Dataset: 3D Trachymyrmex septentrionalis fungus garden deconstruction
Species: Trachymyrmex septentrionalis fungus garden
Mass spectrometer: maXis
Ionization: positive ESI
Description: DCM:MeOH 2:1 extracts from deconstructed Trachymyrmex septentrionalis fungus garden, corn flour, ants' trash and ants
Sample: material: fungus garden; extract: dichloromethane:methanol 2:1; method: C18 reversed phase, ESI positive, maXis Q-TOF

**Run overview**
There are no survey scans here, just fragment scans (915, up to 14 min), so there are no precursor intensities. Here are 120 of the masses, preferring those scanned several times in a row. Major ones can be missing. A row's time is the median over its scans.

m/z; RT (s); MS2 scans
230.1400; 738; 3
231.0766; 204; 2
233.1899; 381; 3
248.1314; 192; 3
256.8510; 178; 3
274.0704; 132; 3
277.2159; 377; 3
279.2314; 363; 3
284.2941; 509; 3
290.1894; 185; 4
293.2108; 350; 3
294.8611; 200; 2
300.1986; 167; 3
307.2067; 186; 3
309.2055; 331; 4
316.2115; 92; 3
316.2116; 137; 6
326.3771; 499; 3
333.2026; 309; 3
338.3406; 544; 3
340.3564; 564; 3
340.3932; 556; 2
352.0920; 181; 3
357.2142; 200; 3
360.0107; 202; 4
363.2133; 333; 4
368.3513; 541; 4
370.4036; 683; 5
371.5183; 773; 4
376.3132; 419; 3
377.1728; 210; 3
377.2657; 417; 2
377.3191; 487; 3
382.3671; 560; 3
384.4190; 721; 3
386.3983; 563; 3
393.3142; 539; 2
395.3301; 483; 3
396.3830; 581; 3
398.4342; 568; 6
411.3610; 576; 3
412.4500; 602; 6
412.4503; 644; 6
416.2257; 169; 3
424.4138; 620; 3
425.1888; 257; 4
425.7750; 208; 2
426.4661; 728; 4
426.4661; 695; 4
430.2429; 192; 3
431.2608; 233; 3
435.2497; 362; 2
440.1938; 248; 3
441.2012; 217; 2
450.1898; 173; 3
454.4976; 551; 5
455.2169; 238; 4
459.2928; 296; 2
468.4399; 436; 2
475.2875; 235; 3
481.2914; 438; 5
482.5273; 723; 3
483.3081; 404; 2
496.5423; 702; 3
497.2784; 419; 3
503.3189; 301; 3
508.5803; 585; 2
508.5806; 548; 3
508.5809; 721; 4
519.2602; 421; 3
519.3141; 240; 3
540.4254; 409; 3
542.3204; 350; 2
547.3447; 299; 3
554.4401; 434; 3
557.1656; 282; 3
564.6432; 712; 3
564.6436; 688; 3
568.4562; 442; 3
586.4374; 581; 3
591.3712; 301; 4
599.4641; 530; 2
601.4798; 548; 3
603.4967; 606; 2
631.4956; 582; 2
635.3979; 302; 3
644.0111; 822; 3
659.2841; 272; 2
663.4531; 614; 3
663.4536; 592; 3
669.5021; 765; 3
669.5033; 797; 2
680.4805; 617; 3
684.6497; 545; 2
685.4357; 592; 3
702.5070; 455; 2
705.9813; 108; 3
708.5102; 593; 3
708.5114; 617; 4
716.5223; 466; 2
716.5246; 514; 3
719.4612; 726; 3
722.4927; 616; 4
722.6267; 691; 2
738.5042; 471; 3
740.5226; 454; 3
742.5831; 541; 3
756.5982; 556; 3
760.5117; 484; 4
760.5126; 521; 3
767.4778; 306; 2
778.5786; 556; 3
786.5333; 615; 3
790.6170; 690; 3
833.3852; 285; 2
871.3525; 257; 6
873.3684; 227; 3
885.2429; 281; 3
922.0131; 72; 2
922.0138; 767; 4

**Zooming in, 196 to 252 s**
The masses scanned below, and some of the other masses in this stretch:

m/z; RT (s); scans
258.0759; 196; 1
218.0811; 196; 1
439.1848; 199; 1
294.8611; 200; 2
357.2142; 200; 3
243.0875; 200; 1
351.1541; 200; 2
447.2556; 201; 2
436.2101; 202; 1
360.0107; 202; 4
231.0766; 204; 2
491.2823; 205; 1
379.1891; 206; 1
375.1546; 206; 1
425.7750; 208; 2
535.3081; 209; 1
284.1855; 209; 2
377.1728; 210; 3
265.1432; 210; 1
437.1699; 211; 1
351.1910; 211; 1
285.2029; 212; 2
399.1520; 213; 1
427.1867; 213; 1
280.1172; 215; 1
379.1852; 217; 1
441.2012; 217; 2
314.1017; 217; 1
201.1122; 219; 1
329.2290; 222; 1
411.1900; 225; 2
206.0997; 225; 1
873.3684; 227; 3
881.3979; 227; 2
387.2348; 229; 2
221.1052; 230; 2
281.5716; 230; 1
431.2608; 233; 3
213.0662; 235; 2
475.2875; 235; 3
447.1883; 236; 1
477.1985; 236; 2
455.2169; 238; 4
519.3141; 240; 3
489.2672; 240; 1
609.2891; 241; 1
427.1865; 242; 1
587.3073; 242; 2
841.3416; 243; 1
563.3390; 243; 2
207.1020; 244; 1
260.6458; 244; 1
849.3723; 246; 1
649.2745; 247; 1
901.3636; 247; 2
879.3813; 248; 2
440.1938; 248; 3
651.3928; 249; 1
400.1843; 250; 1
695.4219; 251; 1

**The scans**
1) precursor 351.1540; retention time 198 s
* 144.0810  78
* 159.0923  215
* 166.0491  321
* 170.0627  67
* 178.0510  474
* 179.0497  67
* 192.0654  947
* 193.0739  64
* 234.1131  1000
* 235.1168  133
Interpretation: Fragments with one fitting formula: 159.0923 C10H11N2+, 144.0810 C10H10N+. Often a marker: 159.0923 (tryptophan immonium); isomers are possible.

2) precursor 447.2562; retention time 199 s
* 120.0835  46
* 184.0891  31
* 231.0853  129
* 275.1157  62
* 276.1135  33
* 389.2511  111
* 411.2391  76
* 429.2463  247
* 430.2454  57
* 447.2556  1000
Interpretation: C20H40NaO9+; most likely C20H40O9 as [M+Na]+. No structure assigned. This scan alone may not settle the call. (p = 0.76).
Fragment ions:
  184.0891 = C13H12O+•
  231.0853 = C8H16NaO6+
  389.2511 = C18H38NaO7+ loss of C2H2O2
  429.2463 = C20H38NaO8+ loss of H2O
  447.2556 = precursor

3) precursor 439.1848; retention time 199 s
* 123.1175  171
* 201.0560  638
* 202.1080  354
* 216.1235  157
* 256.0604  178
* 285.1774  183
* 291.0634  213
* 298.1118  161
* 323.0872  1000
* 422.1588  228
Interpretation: C24H27N2O6+; most likely C24H26N2O6 as [M+H]+. No structure assigned. This scan alone may not settle the call. (p = 0.71).
Fragment ions:
  123.1175 = C9H15+
  201.0560 = C12H9O3+
  202.1080 = C9H16NO4+
  216.1235 = C10H18NO4+
  256.0604 = C14H10NO4+
  291.0634 = C13H11N2O6+
  422.1588 = C24H24NO6+ loss of NH3

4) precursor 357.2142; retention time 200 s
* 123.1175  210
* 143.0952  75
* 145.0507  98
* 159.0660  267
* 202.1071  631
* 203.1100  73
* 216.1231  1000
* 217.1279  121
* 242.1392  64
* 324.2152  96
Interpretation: Probably not a sample metabolite as such: magnesium adduct ion, MgC17H34N2O2Cl+. (p = 0.51)

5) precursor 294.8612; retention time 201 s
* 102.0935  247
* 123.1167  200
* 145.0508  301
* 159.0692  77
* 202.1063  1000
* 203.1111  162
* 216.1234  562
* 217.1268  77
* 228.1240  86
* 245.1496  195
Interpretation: Unknown.

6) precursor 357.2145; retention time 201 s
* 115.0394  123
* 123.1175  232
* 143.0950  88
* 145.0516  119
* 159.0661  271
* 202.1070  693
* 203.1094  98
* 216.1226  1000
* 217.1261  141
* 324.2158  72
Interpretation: Probably not a sample metabolite as such: magnesium adduct ion, MgC17H34N2O2Cl+. (p = 0.51)

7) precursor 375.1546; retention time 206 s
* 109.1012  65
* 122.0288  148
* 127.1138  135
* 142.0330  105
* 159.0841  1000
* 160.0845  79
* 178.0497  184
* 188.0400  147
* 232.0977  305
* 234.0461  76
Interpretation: Fragments with one fitting formula: 109.1012 C8H13+.

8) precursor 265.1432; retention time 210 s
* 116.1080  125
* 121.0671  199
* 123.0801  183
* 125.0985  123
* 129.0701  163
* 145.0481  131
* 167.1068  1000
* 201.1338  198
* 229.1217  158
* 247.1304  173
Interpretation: C15H21O4+; most likely C15H20O4 as [M+H]+. No structure assigned.

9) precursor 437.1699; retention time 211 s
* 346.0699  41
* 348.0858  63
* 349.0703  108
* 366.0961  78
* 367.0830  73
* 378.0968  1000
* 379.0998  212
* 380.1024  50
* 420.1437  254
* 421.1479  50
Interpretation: Precursor loses NH3 to 420.1437, C3H9N to 378.0968.

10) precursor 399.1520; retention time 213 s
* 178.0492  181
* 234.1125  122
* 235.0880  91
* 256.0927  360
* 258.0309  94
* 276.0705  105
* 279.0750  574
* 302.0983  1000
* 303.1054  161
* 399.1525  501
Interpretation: Tentative composition C19H24N2NaO6+. This ion alone may not settle the call.

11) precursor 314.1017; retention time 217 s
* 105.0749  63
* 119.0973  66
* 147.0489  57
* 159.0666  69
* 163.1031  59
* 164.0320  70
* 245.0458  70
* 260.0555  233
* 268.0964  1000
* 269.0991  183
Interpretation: C17H16NO5+; most likely C17H15NO5 as [M+H]+. No structure assigned. (p = 0.71).
Fragment ions:
  159.0666 = C7H11O4+
  245.0458 = C13H9O5+ loss of C4H7N
  260.0555 = C13H10NO5+ loss of C4H6
  268.0964 = C16H14NO3+ loss of CH2O2

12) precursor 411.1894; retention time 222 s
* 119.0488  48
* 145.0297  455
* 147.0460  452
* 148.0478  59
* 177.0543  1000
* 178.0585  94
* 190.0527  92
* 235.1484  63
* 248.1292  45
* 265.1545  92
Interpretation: [M+H]+ of C23H26N2O5; best candidate, uncertain: COc1cc(C=CC(=O)NCCCCNC(=O)C=Cc2ccc(O)cc2)ccc1O. (p = 0.70). Likely class: Cinnamic acids and derivatives.
Fragment ions:
  119.0488 = C8H7O+
  145.0297 = C9H5O2+
  177.0543 = C10H9O3+
  235.1484 = C18H19+
  248.1292 = C14H18NO3+
  265.1545 = C14H21N2O3+
Chance of each structure for C23H26N2O5 [M+H]+:
  COc1cc(C=CC(=O)NCCCCNC(=O)C=Cc2ccc(O)cc2)ccc1O (0.70)
  Coumaroyl feruloylputrescine, COc1cc(C=CC(=O)N(CCCCN)C(=O)C=Cc2ccc(O)cc2)ccc1O (0.04)
  something else (0.26)

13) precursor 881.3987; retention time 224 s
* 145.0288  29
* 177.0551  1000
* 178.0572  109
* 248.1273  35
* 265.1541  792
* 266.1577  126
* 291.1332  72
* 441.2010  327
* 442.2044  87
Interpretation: Composition C48H57N4O12+; not identified further. (p = 0.97). Likely class: Cinnamic acids and derivatives.
Fragment ions:
  177.0551 = C10H9O3+
  265.1541 = C14H21N2O3+
  291.1332 = C15H19N2O4+

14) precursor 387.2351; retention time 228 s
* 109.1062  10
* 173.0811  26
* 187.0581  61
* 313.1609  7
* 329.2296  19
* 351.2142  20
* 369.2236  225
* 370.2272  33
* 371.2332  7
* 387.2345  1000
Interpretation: C18H36NaO7+; most likely C18H36O7 as [M+Na]+. No structure assigned. (p = 0.99).
Fragment ions:
  173.0811 = C8H13O4+
  187.0581 = C6H12NaO5+
  329.2296 = C16H34NaO5+ loss of C2H2O2
  369.2236 = C18H34NaO6+ loss of H2O
  387.2345 = precursor

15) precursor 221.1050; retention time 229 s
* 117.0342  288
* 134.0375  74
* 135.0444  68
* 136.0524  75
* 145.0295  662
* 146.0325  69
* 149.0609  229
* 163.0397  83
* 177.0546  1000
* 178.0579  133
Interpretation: Probably not a sample metabolite as such: calcium adduct ion, CaC6H19N3O3+. (p = 0.62)

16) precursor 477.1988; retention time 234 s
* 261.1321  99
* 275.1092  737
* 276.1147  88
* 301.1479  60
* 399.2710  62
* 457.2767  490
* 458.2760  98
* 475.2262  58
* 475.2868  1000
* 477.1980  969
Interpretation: Composition C25H30N2NaO6+; not identified further. This ion alone may not settle the call.

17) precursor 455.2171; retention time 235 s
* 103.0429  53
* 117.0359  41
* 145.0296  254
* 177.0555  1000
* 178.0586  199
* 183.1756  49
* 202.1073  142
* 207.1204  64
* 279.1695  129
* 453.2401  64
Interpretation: C25H31N2O6+; most likely C25H30N2O6 as [M+H]+. No structure assigned. (p = 0.92).
Fragment ions:
  145.0296 = C9H5O2+
  177.0555 = C10H9O3+
  183.1756 = C12H23O+
  202.1073 = C9H16NO4+
  279.1695 = C15H23N2O3+
Chance of each structure for C25H30N2O6 [M+H]+:
  COc1cc(C=CC(=O)NCCCCCNC(=O)C=Cc2ccc(O)c(OC)c2)ccc1O (in silico) (0.21)
  something else (0.79)

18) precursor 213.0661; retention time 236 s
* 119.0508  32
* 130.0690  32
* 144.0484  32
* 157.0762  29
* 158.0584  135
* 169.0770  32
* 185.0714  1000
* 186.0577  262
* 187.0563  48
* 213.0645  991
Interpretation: 2-Amino-3H-phenoxazin-3-one, C12H8N2O2, [M+H]+, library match (level 2). SMILES n1c2cc(N)c(=O)cc-2oc2ccccc12. Class: Organoheterocyclic compounds / Benzoxazines.
Fragment ions:
  157.0762 = C10H9N2+ loss of C2O2
  169.0770 = C11H9N2+ loss of CO2
  185.0714 = C11H9N2O+ loss of CO
  213.0645 = precursor

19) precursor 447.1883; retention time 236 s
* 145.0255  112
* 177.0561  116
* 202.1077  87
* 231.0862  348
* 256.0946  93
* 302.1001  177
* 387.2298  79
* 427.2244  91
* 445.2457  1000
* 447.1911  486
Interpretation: Composition C24H28N2NaO5+; not identified further. This ion alone may not settle the call.

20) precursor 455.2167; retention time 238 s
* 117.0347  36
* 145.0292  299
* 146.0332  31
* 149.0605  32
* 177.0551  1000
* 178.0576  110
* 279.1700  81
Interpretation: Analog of Diferuloyl putrescine (COc1cc(C=CC(=O)NCCCCNC(=O)C=Cc2ccc(O)c(OC)c2)ccc1O); mass difference +14.0157, +CH2. Ion C25H31N2O6+, neutral C25H30N2O6. Most simply one more CH2 (methylated form or homolog), position undetermined. Treat the relationship as a lead only.
Fragment ions:
  117.0347 = C8H5O+
  145.0292 = C9H5O2+
  149.0605 = C9H9O2+
  177.0551 = C10H9O3+
  279.1700 = C15H23N2O3+

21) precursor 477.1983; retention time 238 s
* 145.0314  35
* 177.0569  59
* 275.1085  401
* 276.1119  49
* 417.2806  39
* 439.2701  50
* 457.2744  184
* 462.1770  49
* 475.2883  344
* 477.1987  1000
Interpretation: Elutes with scan 17, and the two masses fit one molecule, C25H30N2O6, as [M+H]+ there and [M+Na]+ here. That would make the ion C25H30N2NaO6+.

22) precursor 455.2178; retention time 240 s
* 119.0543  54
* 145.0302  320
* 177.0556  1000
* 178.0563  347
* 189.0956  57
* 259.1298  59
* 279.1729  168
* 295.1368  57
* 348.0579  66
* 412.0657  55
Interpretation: C25H31N2O6+; most likely C25H30N2O6 as [M+H]+. No structure assigned. (p = 0.81).
Fragment ions:
  177.0556 = C10H9O3+
  259.1298 = C11H19N2O5+
  279.1729 = C15H23N2O3+
Chance of each structure for C25H30N2O6 [M+H]+:
  COc1cc(C=CC(=O)CC(=O)C=Cc2ccc(OCCN)c(OC)c2)ccc1OCCN (0.10)
  something else (0.90)

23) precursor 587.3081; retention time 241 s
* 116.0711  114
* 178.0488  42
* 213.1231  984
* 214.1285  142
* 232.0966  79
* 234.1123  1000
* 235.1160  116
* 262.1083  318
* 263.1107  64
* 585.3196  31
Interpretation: C30H43N4O8+; most likely C30H42N4O8 as [M+H]+. No structure assigned. This ion alone may not settle the call. (p = 0.78).
Fragment ions:
  116.0711 = C5H10NO2+
  213.1231 = C10H17N2O3+
  234.1123 = C13H16NO3+
  262.1083 = C14H16NO4+

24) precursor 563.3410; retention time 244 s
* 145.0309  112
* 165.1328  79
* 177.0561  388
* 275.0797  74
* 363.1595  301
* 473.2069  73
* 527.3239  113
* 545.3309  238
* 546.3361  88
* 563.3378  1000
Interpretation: Precursor loses H2O to 545.3309, 2 H2O to 527.3239.

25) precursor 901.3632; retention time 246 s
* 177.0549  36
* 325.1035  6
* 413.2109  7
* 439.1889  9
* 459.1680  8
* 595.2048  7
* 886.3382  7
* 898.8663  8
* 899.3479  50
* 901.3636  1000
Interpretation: Tentative composition C48H54N4NaO12+. This ion alone may not settle the call. (p = 0.72).
Fragment ions:
  177.0549 = C10H9O3+
  886.3382 = C47H51N4NaO12+•
  901.3636 = precursor

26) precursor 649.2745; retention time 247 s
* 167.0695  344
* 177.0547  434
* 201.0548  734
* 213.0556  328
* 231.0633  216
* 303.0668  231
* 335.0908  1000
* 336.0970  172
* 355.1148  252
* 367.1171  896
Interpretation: C35H41N2O10+; most likely C35H40N2O10 as [M+H]+. No structure assigned. (p = 0.84).
Fragment ions:
  177.0547 = C10H9O3+
  201.0548 = C12H9O3+
  213.0556 = C13H9O3+
  231.0633 = C8H11N2O6+
  303.0668 = C19H11O4+
Chance of each structure for C35H40N2O10 [M+H]+:
  COc1cc(C=CC(=O)NCCCCNC(=O)C=Cc2cc(OC)c3c(c2)C(CO)C(c2cc(OC)c(O)c(OC)c2)O3)ccc1O (in silico) (0.10)
  something else (0.90)

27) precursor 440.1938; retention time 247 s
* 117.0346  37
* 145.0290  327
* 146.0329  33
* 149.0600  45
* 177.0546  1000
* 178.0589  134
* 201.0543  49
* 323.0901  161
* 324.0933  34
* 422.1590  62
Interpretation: Likely metal adduct ion. (p = 0.59)

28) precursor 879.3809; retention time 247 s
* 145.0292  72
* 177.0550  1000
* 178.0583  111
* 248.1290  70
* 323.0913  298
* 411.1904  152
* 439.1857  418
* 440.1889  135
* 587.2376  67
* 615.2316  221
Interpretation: C48H55N4O12+; most likely C48H54N4O12 as [M+H]+. No structure assigned. (p = 0.74).
Fragment ions:
  145.0292 = C9H5O2+
  177.0550 = C10H9O3+
  248.1290 = C14H18NO3+
  615.2316 = C29H35N4O11+

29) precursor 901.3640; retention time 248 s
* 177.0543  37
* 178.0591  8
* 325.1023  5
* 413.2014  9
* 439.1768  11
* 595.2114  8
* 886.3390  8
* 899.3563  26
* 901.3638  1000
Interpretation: Comes out with scan 28, and the two masses fit one molecule, C48H54N4O12, as [M+H]+ there and [M+Na]+ here. So this ion is probably C48H54N4NaO12+.
Fragment ions:
  177.0543 = C10H9O3+
  886.3390 = C47H51N4NaO12+•
  901.3638 = precursor

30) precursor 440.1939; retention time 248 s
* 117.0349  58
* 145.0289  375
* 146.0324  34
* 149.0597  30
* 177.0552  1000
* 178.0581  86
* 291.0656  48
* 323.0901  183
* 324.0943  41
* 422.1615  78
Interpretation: Likely metal adduct ion. (p = 0.59)

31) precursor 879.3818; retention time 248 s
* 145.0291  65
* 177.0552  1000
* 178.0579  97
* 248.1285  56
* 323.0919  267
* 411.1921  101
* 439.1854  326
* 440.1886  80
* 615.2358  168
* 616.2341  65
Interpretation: C48H55N4O12+; most likely C48H54N4O12 as [M+H]+. No structure assigned. (p = 0.74).
Fragment ions:
  145.0291 = C9H5O2+
  177.0552 = C10H9O3+
  248.1285 = C14H18NO3+
  411.1921 = C23H27N2O5+

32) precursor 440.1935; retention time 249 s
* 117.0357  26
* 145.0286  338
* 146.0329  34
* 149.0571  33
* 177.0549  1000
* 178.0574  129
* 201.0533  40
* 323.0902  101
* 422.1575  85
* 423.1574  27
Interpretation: Likely metal adduct ion. (p = 0.59)

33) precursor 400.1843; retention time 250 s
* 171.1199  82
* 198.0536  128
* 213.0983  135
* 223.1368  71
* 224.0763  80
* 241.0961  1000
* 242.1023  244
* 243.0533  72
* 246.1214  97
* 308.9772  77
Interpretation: C21H26N3O5+; most likely C21H25N3O5 as [M+H]+. No structure assigned. This scan alone may not settle the call. (p = 0.77).
Fragment ions:
  198.0536 = C9H10O5+•
  241.0961 = C11H15NO5+•

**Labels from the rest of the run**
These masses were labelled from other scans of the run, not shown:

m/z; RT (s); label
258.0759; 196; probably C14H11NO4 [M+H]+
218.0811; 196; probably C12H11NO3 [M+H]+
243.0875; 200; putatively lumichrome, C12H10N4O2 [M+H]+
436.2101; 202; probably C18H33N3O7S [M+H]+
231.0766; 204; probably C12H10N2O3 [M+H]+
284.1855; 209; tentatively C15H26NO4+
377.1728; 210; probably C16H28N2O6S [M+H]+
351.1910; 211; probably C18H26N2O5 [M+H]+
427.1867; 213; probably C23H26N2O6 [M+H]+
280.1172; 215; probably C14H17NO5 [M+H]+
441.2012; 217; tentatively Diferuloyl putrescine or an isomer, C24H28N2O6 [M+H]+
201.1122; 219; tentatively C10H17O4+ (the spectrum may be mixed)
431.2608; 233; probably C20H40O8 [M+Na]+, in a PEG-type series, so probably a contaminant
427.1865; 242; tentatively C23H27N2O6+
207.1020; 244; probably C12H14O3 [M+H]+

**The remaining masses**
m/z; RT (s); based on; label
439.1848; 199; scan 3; probably C24H26N2O6 [M+H]+
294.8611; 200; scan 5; not assigned
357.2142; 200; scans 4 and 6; probably a magnesium adduct ion
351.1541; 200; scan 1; not assigned
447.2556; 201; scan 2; probably C20H40O9 [M+Na]+
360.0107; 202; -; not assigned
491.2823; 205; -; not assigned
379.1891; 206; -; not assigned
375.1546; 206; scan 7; not assigned
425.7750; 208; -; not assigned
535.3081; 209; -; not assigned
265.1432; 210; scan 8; probably C15H20O4 [M+H]+
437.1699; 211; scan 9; not assigned
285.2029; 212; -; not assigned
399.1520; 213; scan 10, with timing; tentatively C19H24N2NaO6+, though it may just be [M+Na]+ of the molecule that gives 377.1728 (C16H28N2O6S)
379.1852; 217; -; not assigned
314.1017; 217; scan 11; probably C17H15NO5 [M+H]+
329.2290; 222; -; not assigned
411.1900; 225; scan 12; tentatively COc1cc(C=CC(=O)NCCCCNC(=O)C=Cc2ccc(O)cc2)ccc1O, C23H26N2O5 [M+H]+
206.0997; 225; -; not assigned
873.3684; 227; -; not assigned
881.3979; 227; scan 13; C48H57N4O12+
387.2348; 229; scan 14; probably C18H36O7 [M+Na]+, in a PEG-type series, so probably a contaminant
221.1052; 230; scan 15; probably a calcium adduct ion
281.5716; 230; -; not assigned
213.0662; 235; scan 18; putatively 2-Amino-3H-phenoxazin-3-one, C12H8N2O2 [M+H]+
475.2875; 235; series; probably a PEG-type polymer or detergent, in a series 44.026 Da apart in neutral mass
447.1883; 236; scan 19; probably C24H28N2NaO5+
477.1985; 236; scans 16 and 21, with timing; probably [M+Na]+ of the molecule that gives 455.2169 (C25H30N2O6)
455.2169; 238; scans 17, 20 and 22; probably C25H30N2O6 [M+H]+
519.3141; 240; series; probably a PEG-type polymer or detergent, in a series 44.026 Da apart in neutral mass
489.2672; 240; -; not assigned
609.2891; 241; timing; probably [M+Na]+ of the molecule that gives 587.3073 (C30H42N4O8)
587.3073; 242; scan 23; probably C30H42N4O8 [M+H]+
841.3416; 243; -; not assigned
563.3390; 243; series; probably a PEG-type polymer or detergent, in a series 44.026 Da apart in neutral mass
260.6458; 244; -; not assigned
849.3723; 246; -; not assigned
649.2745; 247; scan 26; probably C35H40N2O10 [M+H]+
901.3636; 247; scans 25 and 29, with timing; probably [M+Na]+ of the molecule that gives 879.3813 (C48H54N4O12)
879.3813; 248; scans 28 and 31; probably C48H54N4O12 [M+H]+
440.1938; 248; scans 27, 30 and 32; probably a metal adduct ion
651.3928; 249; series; probably a PEG-type polymer or detergent, in a series 44.026 Da apart in neutral mass
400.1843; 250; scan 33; probably C21H25N3O5 [M+H]+
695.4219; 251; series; probably a PEG-type polymer or detergent, in a series 44.026 Da apart in neutral mass

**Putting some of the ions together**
- At 238 s, 2 masses probably come from one molecule, C25H30N2O6: 455.2169 [M+H]+ and 477.1985 [M+Na]+.
- At 242 s, 2 masses probably come from one molecule, C30H42N4O8: 587.3073 [M+H]+ and 609.2891 [M+Na]+.
- At 248 s, 2 masses probably come from one molecule, C48H54N4O12: 879.3813 [M+H]+ and 901.3636 [M+Na]+.